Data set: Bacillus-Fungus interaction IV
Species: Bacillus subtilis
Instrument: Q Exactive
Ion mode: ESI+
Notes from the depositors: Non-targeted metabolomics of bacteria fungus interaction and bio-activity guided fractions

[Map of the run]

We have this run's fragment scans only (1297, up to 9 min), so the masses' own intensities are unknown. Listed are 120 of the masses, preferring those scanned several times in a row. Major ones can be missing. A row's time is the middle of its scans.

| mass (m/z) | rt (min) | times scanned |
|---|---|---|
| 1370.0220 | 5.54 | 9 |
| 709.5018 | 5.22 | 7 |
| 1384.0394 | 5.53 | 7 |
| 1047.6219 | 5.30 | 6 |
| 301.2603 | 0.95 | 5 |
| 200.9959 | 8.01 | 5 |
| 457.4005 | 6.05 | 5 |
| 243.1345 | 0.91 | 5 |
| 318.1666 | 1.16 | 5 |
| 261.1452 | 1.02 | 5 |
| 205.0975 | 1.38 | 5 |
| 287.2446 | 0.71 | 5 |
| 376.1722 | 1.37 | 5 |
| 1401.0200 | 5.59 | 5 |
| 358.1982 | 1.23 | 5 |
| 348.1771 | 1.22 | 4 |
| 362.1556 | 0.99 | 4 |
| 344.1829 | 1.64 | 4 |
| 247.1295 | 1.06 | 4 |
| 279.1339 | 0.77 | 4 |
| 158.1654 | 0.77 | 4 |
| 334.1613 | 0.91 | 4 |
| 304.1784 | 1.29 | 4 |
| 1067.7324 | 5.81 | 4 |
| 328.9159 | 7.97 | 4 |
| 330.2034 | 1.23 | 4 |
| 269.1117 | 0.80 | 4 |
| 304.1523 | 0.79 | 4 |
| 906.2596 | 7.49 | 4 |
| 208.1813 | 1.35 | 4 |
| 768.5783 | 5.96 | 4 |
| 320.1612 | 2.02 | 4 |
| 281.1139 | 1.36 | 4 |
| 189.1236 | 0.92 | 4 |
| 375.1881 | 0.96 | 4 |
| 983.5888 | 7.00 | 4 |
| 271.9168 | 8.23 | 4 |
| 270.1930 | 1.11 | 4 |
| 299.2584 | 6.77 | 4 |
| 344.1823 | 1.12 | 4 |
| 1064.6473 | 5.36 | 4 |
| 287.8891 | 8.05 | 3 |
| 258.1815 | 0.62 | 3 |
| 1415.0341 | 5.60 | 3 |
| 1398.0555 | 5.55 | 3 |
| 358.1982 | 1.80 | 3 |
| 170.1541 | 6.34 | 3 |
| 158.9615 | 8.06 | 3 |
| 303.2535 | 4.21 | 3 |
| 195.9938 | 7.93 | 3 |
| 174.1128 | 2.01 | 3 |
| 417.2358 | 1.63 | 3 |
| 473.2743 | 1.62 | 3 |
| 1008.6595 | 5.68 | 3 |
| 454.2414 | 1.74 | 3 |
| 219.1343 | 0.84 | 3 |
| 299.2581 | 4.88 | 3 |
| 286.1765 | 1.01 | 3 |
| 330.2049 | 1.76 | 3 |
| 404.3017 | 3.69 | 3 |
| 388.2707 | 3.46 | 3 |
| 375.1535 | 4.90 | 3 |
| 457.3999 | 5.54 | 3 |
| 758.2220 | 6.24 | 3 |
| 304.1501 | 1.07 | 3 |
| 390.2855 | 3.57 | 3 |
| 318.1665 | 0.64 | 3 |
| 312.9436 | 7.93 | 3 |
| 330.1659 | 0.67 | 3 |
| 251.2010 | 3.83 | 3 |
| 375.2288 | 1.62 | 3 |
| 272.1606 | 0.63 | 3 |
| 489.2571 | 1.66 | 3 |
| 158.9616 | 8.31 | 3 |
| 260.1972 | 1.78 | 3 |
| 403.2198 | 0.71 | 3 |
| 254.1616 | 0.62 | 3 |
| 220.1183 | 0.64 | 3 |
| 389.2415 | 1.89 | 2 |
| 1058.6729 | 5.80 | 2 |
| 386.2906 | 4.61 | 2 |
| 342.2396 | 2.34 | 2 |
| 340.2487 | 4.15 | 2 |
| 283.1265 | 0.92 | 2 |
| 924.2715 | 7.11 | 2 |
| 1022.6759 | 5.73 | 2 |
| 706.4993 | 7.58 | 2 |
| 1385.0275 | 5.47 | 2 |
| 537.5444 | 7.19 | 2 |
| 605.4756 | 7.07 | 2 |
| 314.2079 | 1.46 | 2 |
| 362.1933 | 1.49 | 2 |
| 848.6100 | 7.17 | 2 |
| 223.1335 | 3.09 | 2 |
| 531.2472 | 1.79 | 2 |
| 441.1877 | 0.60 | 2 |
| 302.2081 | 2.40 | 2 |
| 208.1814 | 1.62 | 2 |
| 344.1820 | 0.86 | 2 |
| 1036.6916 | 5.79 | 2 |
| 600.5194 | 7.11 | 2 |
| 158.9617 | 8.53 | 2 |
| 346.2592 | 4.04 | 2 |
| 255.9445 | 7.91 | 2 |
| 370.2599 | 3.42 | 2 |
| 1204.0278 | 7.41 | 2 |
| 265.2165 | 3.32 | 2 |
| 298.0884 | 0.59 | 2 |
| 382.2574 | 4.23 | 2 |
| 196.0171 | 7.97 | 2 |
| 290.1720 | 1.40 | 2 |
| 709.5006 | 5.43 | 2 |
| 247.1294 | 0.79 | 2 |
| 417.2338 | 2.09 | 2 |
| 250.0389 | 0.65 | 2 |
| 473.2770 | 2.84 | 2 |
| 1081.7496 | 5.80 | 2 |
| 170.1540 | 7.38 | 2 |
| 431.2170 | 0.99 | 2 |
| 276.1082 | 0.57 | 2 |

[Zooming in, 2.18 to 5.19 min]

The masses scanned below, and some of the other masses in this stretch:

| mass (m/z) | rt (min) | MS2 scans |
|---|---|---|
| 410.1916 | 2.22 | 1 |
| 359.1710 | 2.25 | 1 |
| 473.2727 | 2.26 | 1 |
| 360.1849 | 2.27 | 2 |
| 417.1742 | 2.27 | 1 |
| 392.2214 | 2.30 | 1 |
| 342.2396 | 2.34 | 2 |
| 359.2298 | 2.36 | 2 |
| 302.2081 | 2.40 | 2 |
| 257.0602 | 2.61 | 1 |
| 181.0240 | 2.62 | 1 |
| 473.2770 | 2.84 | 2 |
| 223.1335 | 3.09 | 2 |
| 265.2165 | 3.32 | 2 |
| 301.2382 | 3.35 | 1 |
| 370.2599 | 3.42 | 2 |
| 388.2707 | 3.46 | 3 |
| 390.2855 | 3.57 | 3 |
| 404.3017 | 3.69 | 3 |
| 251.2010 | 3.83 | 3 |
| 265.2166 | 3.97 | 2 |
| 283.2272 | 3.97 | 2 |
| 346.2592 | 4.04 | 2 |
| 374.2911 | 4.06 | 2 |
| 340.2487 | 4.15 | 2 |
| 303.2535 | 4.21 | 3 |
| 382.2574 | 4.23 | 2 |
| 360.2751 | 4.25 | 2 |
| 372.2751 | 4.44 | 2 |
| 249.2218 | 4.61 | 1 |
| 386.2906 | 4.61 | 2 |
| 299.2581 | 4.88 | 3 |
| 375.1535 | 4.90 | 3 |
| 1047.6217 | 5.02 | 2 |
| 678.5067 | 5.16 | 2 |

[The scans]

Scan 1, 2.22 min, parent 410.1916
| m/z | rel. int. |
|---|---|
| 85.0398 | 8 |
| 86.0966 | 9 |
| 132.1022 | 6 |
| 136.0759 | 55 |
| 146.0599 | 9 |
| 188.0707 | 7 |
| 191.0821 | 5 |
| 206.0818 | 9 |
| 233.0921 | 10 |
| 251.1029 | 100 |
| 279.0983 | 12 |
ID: C19H28N3O7+; most likely C19H27N3O7 as [M+H]+. No structure assigned. Likely class: Polypeptides.
Candidates for C19H27N3O7 [M+H]+, with the chance of each:
- Asp-Tyr-Leu, CC(C)CC(NC(=O)C(Cc1ccc(O)cc1)NC(=O)C(N)CC(=O)O)C(=O)O 0.27
- Asp-Tyr-Ile, CCC(C)C(NC(=O)C(Cc1ccc(O)cc1)NC(=O)C(N)CC(=O)O)C(=O)O 0.17
- something else 0.56
Peaks:
- 85.0398 = C3H5N2O+
- 86.0966 = C5H12N+
- 132.1022 = C6H14NO2+
- 136.0759 = C8H10NO+
- 146.0599 = C9H8NO+
- 188.0707 = C11H10NO2+
- 191.0821 = C10H11N2O2+
- 206.0818 = C11H12NO3+
- 233.0921 = C12H13N2O3+ (C7H15NO4 lost)
- 251.1029 = C12H15N2O4+ (C7H13NO3 lost)
- 279.0983 = C13H15N2O5+ (C6H13NO2 lost)

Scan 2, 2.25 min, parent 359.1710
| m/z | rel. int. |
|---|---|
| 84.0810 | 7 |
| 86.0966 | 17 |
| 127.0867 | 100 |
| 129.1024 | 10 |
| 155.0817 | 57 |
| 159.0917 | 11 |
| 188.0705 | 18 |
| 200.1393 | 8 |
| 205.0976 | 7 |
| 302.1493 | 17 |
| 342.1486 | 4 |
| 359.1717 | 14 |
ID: [M+H]+ of C18H22N4O4; probably NCC(=O)N1CCCC1C(=O)NC(Cc1c[nH]c2ccccc12)C(=O)O or a near isomer. Likely class: Carboxylic acids and derivatives.
Peaks:
- 84.0810 = C5H10N+
- 86.0966 = C5H12N+
- 127.0867 = C6H11N2O+
- 129.1024 = C6H13N2O+
- 155.0817 = C7H11N2O2+
- 159.0917 = C10H11N2+
- 188.0705 = C11H10NO2+ (C7H13N3O2 lost)
- 200.1393 = C9H18N3O2+ (C9H5NO2 lost)
- 205.0976 = C11H13N2O2+ (C7H10N2O2 lost)
- 302.1493 = C16H20N3O3+ (C2H3NO lost)
- 359.1717 = C18H23N4O4+ (precursor)

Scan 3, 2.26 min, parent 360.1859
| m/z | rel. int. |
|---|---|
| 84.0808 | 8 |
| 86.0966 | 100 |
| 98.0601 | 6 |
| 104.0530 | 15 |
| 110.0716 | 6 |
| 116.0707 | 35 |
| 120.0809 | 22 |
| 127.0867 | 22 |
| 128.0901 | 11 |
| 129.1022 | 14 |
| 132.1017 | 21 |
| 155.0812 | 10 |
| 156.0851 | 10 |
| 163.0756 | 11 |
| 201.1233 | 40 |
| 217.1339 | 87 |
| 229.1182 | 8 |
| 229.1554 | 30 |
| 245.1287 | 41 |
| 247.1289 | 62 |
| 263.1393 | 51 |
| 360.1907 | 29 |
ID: Low-mass fragments fit 132.1017 C6H14NO2+, 129.1022 C6H13N2O+, 127.0867 C6H11N2O+, 120.0809 C8H10N+, 116.0707 C5H10NO2+, 110.0716 C5H8N3+, 98.0601 C5H8NO+, 86.0966 C5H12N+, 84.0808 C5H10N+.

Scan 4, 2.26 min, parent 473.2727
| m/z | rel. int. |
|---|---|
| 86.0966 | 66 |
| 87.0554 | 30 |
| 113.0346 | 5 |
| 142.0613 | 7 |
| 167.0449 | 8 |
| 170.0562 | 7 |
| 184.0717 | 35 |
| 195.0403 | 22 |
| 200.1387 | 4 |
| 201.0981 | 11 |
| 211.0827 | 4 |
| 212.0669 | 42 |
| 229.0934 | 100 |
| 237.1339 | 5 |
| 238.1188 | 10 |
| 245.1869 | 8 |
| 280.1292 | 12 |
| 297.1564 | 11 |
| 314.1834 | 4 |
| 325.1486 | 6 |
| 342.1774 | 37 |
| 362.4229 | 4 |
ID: Low-mass fragments fit 170.0562 C6H8N3O3+, 142.0613 C5H8N3O2+, 113.0346 C4H5N2O2+, 87.0554 C3H7N2O+, 86.0966 C5H12N+.

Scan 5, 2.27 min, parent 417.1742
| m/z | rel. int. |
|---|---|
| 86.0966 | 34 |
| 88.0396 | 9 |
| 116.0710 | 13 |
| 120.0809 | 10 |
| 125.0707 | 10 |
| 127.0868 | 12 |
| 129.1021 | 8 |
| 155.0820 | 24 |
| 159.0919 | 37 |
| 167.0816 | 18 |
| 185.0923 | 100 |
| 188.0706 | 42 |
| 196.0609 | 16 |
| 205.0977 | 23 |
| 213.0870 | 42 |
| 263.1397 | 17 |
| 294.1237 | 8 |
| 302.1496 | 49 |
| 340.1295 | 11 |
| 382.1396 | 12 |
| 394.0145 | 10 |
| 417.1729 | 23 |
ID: Low-mass fragments fit 167.0816 C8H11N2O2+, 159.0919 C10H11N2+, 155.0820 C7H11N2O2+, 129.1021 C6H13N2O+, 127.0868 C6H11N2O+, 125.0707 C6H9N2O+, 120.0809 C8H10N+, 116.0710 C5H10NO2+, 88.0396 C3H6NO2+, 86.0966 C5H12N+.

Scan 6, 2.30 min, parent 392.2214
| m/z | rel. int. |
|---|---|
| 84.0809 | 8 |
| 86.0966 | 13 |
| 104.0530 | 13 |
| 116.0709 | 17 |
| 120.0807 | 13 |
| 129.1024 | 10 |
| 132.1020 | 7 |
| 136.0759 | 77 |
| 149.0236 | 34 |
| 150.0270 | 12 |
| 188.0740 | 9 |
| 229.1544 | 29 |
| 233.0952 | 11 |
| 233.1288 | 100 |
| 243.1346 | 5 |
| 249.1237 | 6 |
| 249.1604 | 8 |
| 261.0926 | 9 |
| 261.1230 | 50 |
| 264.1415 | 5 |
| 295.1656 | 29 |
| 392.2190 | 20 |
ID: Tentative composition C20H30N3O5+.
Peaks:
- 84.0809 = C5H10N+
- 86.0966 = C5H12N+
- 116.0709 = C5H10NO2+
- 120.0807 = C8H10N+
- 129.1024 = C6H13N2O+
- 132.1020 = C6H14NO2+
- 136.0759 = C8H10NO+
- 149.0236 = C8H5O3+
- 229.1544 = C11H21N2O3+ (C9H9NO2 lost)
- 233.1288 = C13H17N2O2+ (C7H13NO3 lost)
- 243.1346 = C11H19N2O4+ (C9H11NO lost)
- 249.1237 = C13H17N2O3+ (C7H13NO2 lost)
- 249.1604 = C14H21N2O2+ (C6H9NO3 lost)
- 261.1230 = C14H17N2O3+ (C6H13NO2 lost)
- 295.1656 = C15H23N2O4+ (C5H7NO lost)
- 392.2190 = C20H30N3O5+ (precursor)

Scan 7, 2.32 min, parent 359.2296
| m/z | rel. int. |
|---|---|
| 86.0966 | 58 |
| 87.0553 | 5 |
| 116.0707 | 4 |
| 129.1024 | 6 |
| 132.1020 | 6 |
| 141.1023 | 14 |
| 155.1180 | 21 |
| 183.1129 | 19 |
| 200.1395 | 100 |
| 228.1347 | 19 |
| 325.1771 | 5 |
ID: Tentatively Asn-Leu-Ile, CCC(C)C(NC(=O)C(CC(C)C)NC(=O)C(N)CC(N)=O)C(=O)O or a related isomer (C16H30N4O5, [M+H]+). Likely class: Polypeptides.
Peaks:
- 86.0966 = C5H12N+
- 87.0553 = C3H7N2O+
- 116.0707 = C5H10NO2+
- 129.1024 = C6H13N2O+
- 132.1020 = C6H14NO2+
- 141.1023 = C7H13N2O+
- 155.1180 = C8H15N2O+
- 183.1129 = C9H15N2O2+ (C7H16N2O3 lost)
- 200.1395 = C9H18N3O2+ (C7H13NO3 lost)
- 228.1347 = C10H18N3O3+ (C6H13NO2 lost)

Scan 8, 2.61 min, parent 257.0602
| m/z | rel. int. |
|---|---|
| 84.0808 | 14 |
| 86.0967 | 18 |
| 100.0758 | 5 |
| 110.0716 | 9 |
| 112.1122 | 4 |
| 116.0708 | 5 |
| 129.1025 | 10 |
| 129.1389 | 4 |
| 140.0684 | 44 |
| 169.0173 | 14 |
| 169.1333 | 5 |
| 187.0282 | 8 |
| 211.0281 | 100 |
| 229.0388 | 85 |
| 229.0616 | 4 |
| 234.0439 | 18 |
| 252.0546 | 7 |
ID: Low-mass fragments fit 84.0808 C5H10N+.

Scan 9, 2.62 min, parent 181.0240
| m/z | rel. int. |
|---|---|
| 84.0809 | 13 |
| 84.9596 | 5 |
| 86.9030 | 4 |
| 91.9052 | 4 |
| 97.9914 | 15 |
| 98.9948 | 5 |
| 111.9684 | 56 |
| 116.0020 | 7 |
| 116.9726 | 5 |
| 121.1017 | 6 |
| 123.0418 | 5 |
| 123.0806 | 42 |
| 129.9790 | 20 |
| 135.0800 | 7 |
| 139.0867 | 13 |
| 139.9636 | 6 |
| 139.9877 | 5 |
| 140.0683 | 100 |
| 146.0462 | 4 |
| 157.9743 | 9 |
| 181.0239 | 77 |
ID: Unassigned.

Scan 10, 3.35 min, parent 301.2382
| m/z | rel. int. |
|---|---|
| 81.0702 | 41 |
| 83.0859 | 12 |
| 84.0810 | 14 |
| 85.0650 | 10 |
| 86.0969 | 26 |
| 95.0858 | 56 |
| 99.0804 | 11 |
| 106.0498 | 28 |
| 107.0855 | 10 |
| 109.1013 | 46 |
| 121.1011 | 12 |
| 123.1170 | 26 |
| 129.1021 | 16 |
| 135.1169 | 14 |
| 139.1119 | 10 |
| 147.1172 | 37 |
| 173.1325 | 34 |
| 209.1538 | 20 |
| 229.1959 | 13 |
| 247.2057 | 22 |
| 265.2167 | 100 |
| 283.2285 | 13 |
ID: Losses from the precursor: H2O to 283.2285, 2 H2O to 265.2167, 3 H2O to 247.2057. Low-mass fragments fit 139.1119 C9H15O+, 123.1170 C9H15+, 109.1013 C8H13+, 99.0804 C6H11O+, 95.0858 C7H11+, 86.0969 C5H12N+, 85.0650 C5H9O+, 84.0810 C5H10N+, 83.0859 C6H11+, 81.0702 C6H9+.

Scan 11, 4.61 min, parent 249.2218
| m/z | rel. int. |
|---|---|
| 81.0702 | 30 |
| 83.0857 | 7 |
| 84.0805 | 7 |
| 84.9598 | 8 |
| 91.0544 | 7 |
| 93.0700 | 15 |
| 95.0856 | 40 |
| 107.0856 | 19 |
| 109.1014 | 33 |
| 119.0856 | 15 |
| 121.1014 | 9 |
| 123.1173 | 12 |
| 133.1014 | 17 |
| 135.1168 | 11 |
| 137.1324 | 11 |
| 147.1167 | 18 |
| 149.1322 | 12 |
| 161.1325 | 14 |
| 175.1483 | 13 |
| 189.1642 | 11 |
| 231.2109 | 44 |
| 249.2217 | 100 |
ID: Losses from the precursor: H2O to 231.2109. Low-mass fragments fit 161.1325 C12H17+, 149.1322 C11H17+, 147.1167 C11H15+, 137.1324 C10H17+, 135.1168 C10H15+, 133.1014 C10H13+, 123.1173 C9H15+, 121.1014 C9H13+, 119.0856 C9H11+, 109.1014 C8H13+, 107.0856 C8H11+, 95.0856 C7H11+, 93.0700 C7H9+, 91.0544 C7H7+, 83.0857 C6H11+, 81.0702 C6H9+.

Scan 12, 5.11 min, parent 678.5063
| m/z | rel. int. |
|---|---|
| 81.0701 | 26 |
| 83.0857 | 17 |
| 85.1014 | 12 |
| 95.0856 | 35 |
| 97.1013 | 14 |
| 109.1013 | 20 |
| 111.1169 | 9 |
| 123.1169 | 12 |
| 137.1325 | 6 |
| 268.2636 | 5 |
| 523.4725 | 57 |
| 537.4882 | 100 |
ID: [M+H]+ of PE 31:0, C36H72NO8P (rule-based lipid annotation).
Peaks:
- 81.0701 = C6H9+
- 83.0857 = C6H11+
- 85.1014 = C6H13+
- 95.0856 = C7H11+
- 97.1013 = C7H13+
- 109.1013 = C8H13+
- 111.1169 = C8H15+
- 123.1169 = C9H15+
- 137.1325 = C10H17+
- 268.2636 = C17H34NO+
- 523.4725 = C33H63O4+ (C3H10NO4P lost)
- 537.4882 = C34H65O4+ (C2H8NO4P lost)

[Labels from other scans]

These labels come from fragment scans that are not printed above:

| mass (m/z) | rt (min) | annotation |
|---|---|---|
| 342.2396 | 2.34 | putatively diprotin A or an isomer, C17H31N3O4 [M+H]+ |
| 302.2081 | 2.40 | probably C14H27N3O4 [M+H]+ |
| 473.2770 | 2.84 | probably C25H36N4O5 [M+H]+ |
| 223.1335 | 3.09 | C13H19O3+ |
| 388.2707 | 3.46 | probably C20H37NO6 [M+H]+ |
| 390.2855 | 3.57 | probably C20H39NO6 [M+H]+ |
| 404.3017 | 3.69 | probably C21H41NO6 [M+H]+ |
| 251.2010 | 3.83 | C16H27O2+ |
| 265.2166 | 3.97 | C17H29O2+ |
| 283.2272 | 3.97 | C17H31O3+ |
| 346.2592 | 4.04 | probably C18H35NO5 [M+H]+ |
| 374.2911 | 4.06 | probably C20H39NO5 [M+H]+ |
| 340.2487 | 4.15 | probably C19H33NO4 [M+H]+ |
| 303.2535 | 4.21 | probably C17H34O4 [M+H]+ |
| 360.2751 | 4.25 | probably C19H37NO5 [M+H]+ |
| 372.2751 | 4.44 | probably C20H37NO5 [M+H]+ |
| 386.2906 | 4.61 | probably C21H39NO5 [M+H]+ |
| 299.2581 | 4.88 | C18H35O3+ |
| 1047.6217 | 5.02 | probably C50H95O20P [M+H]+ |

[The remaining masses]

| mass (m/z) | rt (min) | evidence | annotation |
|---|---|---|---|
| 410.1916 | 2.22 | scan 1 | probably C19H27N3O7 [M+H]+ |
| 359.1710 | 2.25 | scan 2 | likely NCC(=O)N1CCCC1C(=O)NC(Cc1c[nH]c2ccccc12)C(=O)O or an isomer, C18H22N4O4 [M+H]+ |
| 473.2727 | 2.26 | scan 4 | unknown |
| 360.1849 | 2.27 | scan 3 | unknown |
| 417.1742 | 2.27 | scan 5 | unknown |
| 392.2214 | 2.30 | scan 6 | tentatively C20H30N3O5+ |
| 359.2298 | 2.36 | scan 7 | tentatively Asn-Leu-Ile or an isomer, C16H30N4O5 [M+H]+ |
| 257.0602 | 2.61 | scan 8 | unknown |
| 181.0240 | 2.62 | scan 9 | unknown |
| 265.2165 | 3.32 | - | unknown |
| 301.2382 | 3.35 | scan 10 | unknown |
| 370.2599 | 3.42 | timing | probably [M+H-H2O]+ of the molecule that gives 388.2707 (C20H37NO6) |
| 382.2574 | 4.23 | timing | probably [M+Na]+ of the molecule that gives 360.2751 (C19H37NO5) |
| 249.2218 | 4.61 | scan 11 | unknown |
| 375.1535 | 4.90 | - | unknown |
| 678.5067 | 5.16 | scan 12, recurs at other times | PE 31:0, C36H72NO8P [M+H]+ (perhaps background, or a peak's tail) |

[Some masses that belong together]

- At 3.46 min, 2 masses probably come from one molecule, C20H37NO6: 388.2707 [M+H]+ and 370.2599 [M+H-H2O]+.
- At 4.25 min, 2 masses probably come from one molecule, C19H37NO5: 360.2751 [M+H]+ and 382.2574 [M+Na]+.